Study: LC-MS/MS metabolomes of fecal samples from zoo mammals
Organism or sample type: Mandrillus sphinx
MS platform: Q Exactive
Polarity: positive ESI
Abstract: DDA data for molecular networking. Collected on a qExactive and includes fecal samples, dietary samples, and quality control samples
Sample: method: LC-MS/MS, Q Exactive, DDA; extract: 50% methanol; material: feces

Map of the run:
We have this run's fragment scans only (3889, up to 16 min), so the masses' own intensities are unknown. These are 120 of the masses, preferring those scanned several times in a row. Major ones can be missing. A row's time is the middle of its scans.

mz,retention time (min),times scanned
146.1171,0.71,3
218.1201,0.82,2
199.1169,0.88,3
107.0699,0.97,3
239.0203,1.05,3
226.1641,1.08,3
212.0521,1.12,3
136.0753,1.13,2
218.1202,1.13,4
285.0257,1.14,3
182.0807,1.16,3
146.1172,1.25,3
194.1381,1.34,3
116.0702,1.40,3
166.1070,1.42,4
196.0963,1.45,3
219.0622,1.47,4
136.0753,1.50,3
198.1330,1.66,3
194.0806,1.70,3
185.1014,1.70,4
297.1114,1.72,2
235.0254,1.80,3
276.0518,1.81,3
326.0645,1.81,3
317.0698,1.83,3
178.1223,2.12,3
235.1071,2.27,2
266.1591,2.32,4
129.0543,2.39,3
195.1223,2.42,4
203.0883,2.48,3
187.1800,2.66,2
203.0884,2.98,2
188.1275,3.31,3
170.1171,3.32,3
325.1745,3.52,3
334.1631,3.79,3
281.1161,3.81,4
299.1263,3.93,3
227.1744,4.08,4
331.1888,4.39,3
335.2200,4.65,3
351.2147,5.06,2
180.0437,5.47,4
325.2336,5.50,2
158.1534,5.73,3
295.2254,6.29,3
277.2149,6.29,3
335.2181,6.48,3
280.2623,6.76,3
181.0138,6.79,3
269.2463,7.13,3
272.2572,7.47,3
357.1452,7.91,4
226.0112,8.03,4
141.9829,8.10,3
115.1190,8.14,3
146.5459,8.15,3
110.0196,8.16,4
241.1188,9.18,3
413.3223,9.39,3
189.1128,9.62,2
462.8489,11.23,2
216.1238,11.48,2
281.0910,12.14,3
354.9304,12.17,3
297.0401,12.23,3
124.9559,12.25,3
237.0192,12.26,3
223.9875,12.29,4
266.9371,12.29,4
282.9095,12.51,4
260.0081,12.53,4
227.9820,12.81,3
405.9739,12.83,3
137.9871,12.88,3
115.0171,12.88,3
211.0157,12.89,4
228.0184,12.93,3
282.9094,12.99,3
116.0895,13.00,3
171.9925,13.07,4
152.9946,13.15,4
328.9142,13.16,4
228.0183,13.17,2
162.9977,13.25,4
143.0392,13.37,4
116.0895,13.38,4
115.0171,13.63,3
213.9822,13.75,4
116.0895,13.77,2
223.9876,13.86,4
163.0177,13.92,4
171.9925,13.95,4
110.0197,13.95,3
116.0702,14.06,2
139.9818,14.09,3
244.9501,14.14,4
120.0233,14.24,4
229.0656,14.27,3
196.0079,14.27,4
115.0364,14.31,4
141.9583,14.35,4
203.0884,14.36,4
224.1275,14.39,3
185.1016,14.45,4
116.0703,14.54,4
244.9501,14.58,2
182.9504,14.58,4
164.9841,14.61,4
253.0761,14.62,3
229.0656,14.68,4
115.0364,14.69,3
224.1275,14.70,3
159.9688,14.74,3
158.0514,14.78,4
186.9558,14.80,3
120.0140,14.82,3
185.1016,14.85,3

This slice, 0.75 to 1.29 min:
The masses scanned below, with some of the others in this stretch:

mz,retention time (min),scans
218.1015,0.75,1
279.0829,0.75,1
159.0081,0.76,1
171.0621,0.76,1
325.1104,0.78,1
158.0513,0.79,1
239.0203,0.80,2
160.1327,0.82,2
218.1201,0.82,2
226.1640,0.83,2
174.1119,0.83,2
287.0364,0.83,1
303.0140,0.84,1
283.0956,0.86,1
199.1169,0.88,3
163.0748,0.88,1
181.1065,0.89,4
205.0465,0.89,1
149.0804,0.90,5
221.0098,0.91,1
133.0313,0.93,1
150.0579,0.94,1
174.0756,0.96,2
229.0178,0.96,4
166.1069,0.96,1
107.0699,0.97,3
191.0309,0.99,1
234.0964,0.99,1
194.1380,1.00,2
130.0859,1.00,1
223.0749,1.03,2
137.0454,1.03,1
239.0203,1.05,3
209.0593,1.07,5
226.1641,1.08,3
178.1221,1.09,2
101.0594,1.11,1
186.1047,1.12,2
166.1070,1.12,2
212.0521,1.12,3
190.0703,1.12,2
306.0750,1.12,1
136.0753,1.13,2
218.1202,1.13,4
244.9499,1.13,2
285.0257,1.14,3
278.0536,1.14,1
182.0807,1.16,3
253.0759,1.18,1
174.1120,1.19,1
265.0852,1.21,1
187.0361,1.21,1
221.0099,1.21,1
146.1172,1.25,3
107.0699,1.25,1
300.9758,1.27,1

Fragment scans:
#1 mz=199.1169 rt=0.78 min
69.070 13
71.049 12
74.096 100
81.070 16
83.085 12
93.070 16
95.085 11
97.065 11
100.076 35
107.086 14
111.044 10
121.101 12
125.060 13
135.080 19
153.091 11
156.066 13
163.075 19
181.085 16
Composition C7H19O6+; not identified further. This ion alone may not settle the call. Much of the strong signal is not assigned to this ion.

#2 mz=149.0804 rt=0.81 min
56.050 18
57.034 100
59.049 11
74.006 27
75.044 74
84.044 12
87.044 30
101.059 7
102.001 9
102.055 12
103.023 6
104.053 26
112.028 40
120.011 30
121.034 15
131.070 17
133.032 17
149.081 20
Composition C6H13O4+; not identified further.
Annotated peaks: 57.034 = C3H5O+; 59.049 = C3H7O+; 75.044 = C3H7O2+; 87.044 = C4H7O2+; 101.059 = C5H9O2+; 131.070 = C6H11O3+; 149.081 = C6H13O4+ (precursor)

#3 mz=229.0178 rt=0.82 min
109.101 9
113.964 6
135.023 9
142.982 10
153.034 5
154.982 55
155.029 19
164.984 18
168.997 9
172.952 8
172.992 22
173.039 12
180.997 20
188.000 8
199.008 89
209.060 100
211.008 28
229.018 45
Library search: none. No confident formula. Losses from the precursor: H2O to 211.008, CH2O to 199.008.

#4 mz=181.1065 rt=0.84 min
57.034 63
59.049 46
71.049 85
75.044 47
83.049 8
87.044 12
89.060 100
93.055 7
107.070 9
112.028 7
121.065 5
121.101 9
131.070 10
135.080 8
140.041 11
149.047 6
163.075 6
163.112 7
Ion C7H17O5+, likely [M+H]+ of C7H16O5; structure open.
Annotated peaks: 57.034 = C3H5O+; 59.049 = C3H7O+; 71.049 = C4H7O+; 75.044 = C3H7O2+; 83.049 = C5H7O+; 87.044 = C4H7O2+; 89.060 = C4H9O2+; 93.055 = C3H9O3+; 107.070 = C4H11O3+; 131.070 = C6H11O3+
Chance of each structure for C7H16O5 [M+H]+: 3-(2-hydroxy-3-methoxypropoxy)propane-1,2-diol, COCC(O)COCC(O)CO (11%); 3-[(2S)-3-hydroxy-2-methoxypropoxy]propane-1,2-diol, COC(CO)COCC(O)CO (8%); COCC(CO)OC(CO)CO (in silico) (3%); something else (78%)

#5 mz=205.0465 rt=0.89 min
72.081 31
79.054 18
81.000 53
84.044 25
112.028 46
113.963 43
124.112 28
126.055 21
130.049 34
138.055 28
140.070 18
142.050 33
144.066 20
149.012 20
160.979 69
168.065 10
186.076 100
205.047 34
Composition C6H14KO5+; not identified further. This ion alone may not settle the call. Much of the strong signal is not assigned to this ion.

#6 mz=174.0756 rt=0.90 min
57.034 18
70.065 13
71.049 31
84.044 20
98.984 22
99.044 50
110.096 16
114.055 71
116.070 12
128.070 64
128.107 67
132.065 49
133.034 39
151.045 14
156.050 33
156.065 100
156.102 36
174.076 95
Composition C7H12NO4+; not identified further.
Annotated peaks: 57.034 = C3H5O+; 70.065 = C4H8N+; 71.049 = C4H7O+; 84.044 = C4H6NO+; 99.044 = C5H7O2+; 114.055 = C5H8NO2+; 116.070 = C5H10NO2+; 128.070 = C6H10NO2+; 132.065 = C5H10NO3+; 156.065 = C7H10NO3+; 174.076 = C7H12NO4+ (precursor)

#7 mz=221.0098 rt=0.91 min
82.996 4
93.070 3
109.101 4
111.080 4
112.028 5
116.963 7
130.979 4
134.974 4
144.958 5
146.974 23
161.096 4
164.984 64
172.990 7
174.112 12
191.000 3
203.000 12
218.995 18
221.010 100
Probably not a sample metabolite as such: iron adduct ion, FeC6H13O5+.

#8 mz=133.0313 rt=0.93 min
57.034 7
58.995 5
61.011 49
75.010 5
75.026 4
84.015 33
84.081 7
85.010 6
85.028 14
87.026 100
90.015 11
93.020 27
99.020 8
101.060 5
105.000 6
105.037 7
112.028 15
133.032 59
Ion C5H9O2S+, likely [M+H]+ of C5H8O2S; structure open. This scan alone may not settle the call.
Annotated peaks: 57.034 = C3H5O+; 58.995 = C2H3S+; 61.011 = C2H5S+; 75.026 = C3H7S+; 85.010 = C4H5S+; 85.028 = C4H5O2+; 87.026 = C4H7S+; 101.060 = C5H9O2+; 105.000 = C3H5O2S+; 105.037 = C4H9OS+; 133.032 = C5H9O2S+ (precursor)
Chance of each structure for C5H8O2S [M+H]+: 3-methylsulfanyloxolan-2-one, CSC1CCOC1=O (38%); something else (62%)

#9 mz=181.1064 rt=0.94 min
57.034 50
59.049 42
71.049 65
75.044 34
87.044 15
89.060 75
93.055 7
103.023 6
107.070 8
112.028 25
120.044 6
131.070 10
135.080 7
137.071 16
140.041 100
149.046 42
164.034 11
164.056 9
Ion C7H17O5+, likely [M+H]+ of C7H16O5; structure open.
Annotated peaks: 57.034 = C3H5O+; 59.049 = C3H7O+; 71.049 = C4H7O+; 75.044 = C3H7O2+; 87.044 = C4H7O2+; 89.060 = C4H9O2+; 93.055 = C3H9O3+; 107.070 = C4H11O3+; 131.070 = C6H11O3+
Chance of each structure for C7H16O5 [M+H]+: 3-(2-hydroxy-3-methoxypropoxy)propane-1,2-diol, COCC(O)COCC(O)CO (8%); 3-[(2S)-3-hydroxy-2-methoxypropoxy]propane-1,2-diol, COC(CO)COCC(O)CO (8%); something else (84%)

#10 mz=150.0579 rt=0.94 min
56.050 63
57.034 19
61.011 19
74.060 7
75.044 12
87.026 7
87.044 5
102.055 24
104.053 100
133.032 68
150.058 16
Putatively Methionine (C5H11NO2S, [M+H]+): CSCCC(N)C(=O)O.
Annotated peaks: 56.050 = C3H6N+; 61.011 = C2H5S+; 74.060 = C3H8NO+; 87.026 = C4H7S+; 102.055 = C4H8NO2+; 104.053 = C4H10NS+; 133.032 = C5H9O2S+; 150.058 = C5H12NO2S+ (precursor)

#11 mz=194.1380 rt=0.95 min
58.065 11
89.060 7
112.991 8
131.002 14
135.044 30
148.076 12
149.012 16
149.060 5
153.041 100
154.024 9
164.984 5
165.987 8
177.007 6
Ion formula probably C8H20NO4+. This scan alone may not settle the call. Much of the strong signal is not assigned to this ion.

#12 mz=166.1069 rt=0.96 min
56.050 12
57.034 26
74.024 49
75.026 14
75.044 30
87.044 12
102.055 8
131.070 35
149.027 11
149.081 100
Composition C6H16NO4+; not identified further.
Annotated peaks: 57.034 = C3H5O+; 75.044 = C3H7O2+; 87.044 = C4H7O2+; 131.070 = C6H11O3+; 149.081 = C6H13O4+

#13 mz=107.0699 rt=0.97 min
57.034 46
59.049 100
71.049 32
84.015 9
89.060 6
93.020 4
Ion C4H11O3+, likely [M+H]+ of C4H10O3; structure open. Class: Organooxygen compounds.
Annotated peaks: 57.034 = C3H5O+; 59.049 = C3H7O+; 71.049 = C4H7O+; 89.060 = C4H9O2+
Chance of each structure for C4H10O3 [M+H]+: 1-Deoxy-threitol, CC(O)C(O)CO (44%); 1,2,4-Butanetriol, OCCC(O)CO (7%); 2-(hydroxymethyl)propane-1,3-diol, OCC(CO)CO (3%); something else (46%)

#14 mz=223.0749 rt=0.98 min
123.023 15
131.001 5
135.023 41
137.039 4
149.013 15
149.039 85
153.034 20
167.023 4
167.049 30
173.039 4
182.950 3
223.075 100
Composition C10H16NaO2S+; not identified further. This ion alone may not settle the call.
Annotated peaks: 123.023 = C5H8NaS+; 135.023 = C6H8NaS+; 137.039 = C6H10NaS+; 149.039 = C7H10NaS+; 153.034 = C6H10NaOS+; 167.049 = C7H12NaOS+; 223.075 = C10H16NaO2S+ (precursor)

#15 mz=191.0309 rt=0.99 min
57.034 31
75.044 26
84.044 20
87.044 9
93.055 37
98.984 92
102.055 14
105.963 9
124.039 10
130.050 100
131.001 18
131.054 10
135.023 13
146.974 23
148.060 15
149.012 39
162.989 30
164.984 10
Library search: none. No confident formula. Losses from the precursor: H3PO4 to 93.055. Low-mass fragments fit 124.039 C6H6NO2+, 93.055 C3H9O3+, 87.044 C4H7O2+, 57.034 C3H5O+.

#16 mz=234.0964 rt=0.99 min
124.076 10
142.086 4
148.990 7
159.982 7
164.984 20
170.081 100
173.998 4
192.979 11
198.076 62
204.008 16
Ion C9H16NO6+, likely [M+H]+ of C9H15NO6; structure open.
Annotated peaks: 124.076 = C7H10NO+; 142.086 = C7H12NO2+; 170.081 = C8H12NO3+; 198.076 = C9H12NO4+
Chance of each structure for C9H15NO6 [M+H]+: NC(CC(CCCC(=O)O)C(=O)O)C(=O)O (in silico) (11%); NC(CCC(CCC(=O)O)C(=O)O)C(=O)O (in silico) (3%); something else (86%)

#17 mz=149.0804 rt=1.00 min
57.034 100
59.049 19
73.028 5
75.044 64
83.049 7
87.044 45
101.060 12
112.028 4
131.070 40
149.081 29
Level 3: related to the [M+H]+ ion of Ethylene glycol diglycidyl ether, C(COCC1CO1)OCC1CO1, with -C2H2 (-26.0157 Da). 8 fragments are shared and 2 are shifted. That gives C6H12O4 ([M+H]+). Most simply C2H2 fewer, position undetermined. The formula is firmer than the structure.
Annotated peaks: 57.034 = C3H5O+; 59.049 = C3H7O+; 73.028 = C3H5O2+; 75.044 = C3H7O2+; 83.049 = C5H7O+; 87.044 = C4H7O2+; 101.060 = C5H9O2+; 131.070 = C6H11O3+; 149.081 = C6H13O4+ (precursor)

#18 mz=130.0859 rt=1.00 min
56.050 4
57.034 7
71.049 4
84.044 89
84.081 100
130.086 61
Tentatively Pipecolic acid, O=C(O)C1CCCCN1 (C6H11NO2, [M+H]+).
Annotated peaks: 56.050 = C3H6N+; 57.034 = C3H5O+; 71.049 = C4H7O+; 84.044 = C4H6NO+; 84.081 = C5H10N+; 130.086 = C6H12NO2+ (precursor)
Chance of each structure for C6H11NO2 [M+H]+: Pipecolic acid, O=C(O)C1CCCCN1 (70%); something else (30%)

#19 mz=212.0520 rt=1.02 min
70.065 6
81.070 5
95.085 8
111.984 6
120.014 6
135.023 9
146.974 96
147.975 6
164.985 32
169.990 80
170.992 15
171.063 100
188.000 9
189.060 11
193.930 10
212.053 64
Composition C7H11NNaO5+; not identified further. This ion alone may not settle the call. Much of the strong signal is not assigned to this ion.

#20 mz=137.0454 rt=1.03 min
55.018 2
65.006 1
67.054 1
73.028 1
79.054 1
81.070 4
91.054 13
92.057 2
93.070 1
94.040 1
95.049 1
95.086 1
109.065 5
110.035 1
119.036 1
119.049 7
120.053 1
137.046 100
Composition C5H5N4O+; not identified further.

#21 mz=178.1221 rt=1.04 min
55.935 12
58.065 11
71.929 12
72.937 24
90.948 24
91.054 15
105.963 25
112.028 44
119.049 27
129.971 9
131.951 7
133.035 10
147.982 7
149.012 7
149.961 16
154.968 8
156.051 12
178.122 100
Composition C11H16NO+; not identified further. Much of the strong signal is not assigned to this ion.

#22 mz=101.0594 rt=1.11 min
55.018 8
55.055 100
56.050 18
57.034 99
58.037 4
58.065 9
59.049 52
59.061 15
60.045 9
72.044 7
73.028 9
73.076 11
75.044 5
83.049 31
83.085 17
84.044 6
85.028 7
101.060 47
Ion C5H9O2+, likely [M+H]+ of C5H8O2; structure open.
Annotated peaks: 55.018 = C3H3O+; 55.055 = C4H7+; 57.034 = C3H5O+; 59.049 = C3H7O+; 73.028 = C3H5O2+; 75.044 = C3H7O2+; 83.049 = C5H7O+; 85.028 = C4H5O2+; 101.060 = C5H9O2+ (precursor)
Chance of each structure: 3-Hydroxy-2-methyl-[S-(R,R)]-butanoic acid, CC(O)C(C)C(=O)O as [M+H-H2O]+ (7%); 5-valerolactone, O=C1CCCCO1 as [M+H]+ (5%); CCC(=O)C(C)=O as [M+H]+ (4%); Coffee furanone, CC1OCCC1=O as [M+H]+ (3%); something else (81%)

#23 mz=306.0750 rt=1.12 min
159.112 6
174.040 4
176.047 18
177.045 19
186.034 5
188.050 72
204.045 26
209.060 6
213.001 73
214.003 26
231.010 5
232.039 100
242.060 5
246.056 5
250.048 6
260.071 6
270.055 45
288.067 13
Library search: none. No confident formula. Losses from the precursor: 2 H2O to 270.055. Low-mass fragments fit 159.112 C7H15N2O2+.

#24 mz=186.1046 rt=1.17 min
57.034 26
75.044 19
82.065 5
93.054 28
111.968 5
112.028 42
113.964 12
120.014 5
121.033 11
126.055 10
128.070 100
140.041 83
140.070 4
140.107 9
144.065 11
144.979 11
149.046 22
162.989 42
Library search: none. No confident formula.

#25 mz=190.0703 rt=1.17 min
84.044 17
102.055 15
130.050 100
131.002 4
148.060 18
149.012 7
[M+H]+, C7H11NO5, CC(O)=NC(CCC(=O)O)C(=O)O, N-acetyl-dl-glutamic acid [level 2].
Annotated peaks: 84.044 = C4H6NO+; 102.055 = C4H8NO2+; 130.050 = C5H8NO3+; 148.060 = C5H10NO4+

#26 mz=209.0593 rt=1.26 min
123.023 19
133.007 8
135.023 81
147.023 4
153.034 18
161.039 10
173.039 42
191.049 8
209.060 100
The ion is best explained as C14H9O2+.

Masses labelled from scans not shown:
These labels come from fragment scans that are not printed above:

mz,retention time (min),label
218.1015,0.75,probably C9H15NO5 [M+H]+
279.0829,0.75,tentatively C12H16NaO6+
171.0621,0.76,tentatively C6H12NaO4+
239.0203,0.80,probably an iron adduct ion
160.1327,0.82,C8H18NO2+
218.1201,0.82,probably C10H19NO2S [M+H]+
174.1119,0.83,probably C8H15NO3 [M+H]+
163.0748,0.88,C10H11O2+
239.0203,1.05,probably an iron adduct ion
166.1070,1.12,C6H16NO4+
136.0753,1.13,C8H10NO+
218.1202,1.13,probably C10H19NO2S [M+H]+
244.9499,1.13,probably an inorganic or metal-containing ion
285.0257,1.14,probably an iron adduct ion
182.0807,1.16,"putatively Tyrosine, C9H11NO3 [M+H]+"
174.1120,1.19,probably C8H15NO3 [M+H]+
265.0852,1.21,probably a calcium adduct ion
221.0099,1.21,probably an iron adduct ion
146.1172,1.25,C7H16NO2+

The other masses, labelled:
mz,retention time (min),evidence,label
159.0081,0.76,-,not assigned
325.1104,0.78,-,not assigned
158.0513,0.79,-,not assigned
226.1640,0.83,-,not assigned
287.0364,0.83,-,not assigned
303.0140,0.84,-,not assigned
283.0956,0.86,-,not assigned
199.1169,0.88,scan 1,probably C7H19O6+ (the spectrum may be mixed)
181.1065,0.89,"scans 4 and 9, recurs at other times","probably C7H16O5 [M+H]+ (perhaps background, or a peak's tail)"
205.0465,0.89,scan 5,probably C6H14KO5+ (the spectrum may be mixed)
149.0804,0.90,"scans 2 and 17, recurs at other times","probably C6H12O4 [M+H]+ (perhaps background, or a peak's tail)"
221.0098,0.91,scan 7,probably an iron adduct ion
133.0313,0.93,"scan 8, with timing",probably [M+H-NH3]+ of the molecule that gives 150.0579 (putatively Methionine)
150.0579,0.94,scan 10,"putatively Methionine, C5H11NO2S [M+H]+"
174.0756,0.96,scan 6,C7H12NO4+
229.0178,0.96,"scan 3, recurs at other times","not assigned (perhaps background, or a peak's tail)"
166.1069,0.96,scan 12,C6H16NO4+
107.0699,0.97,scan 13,probably C4H10O3 [M+H]+
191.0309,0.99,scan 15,not assigned
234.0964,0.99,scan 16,probably C9H15NO6 [M+H]+
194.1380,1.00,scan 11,tentatively C8H20NO4+ (the spectrum may be mixed)
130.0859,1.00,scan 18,"tentatively Pipecolic acid, C6H11NO2 [M+H]+"
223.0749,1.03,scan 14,probably C10H16NaO2S+
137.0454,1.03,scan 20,probably C5H5N4O+
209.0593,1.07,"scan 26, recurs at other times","C14H9O2+ (perhaps background, or a peak's tail)"
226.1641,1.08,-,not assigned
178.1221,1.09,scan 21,probably C11H16NO+ (the spectrum may be mixed)
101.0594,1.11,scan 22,probably C5H8O2 [M+H]+
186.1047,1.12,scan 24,not assigned
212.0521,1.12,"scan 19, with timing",probably [M+Na]+ of the molecule that gives 190.0703 (putatively N-acetyl-dl-glutamic acid)
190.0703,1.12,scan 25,"putatively N-acetyl-dl-glutamic acid, C7H11NO5 [M+H]+"
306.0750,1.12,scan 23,not assigned
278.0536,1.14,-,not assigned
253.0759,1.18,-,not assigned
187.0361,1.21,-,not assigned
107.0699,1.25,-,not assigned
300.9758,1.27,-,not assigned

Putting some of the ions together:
- At 0.94 min, 2 masses probably come from one molecule, putatively Methionine (C5H11NO2S): 150.0579 [M+H]+ and 133.0313 [M+H-NH3]+.
- At 1.12 min, 2 masses probably come from one molecule, putatively N-acetyl-dl-glutamic acid (C7H11NO5): 190.0703 [M+H]+ and 212.0521 [M+Na]+.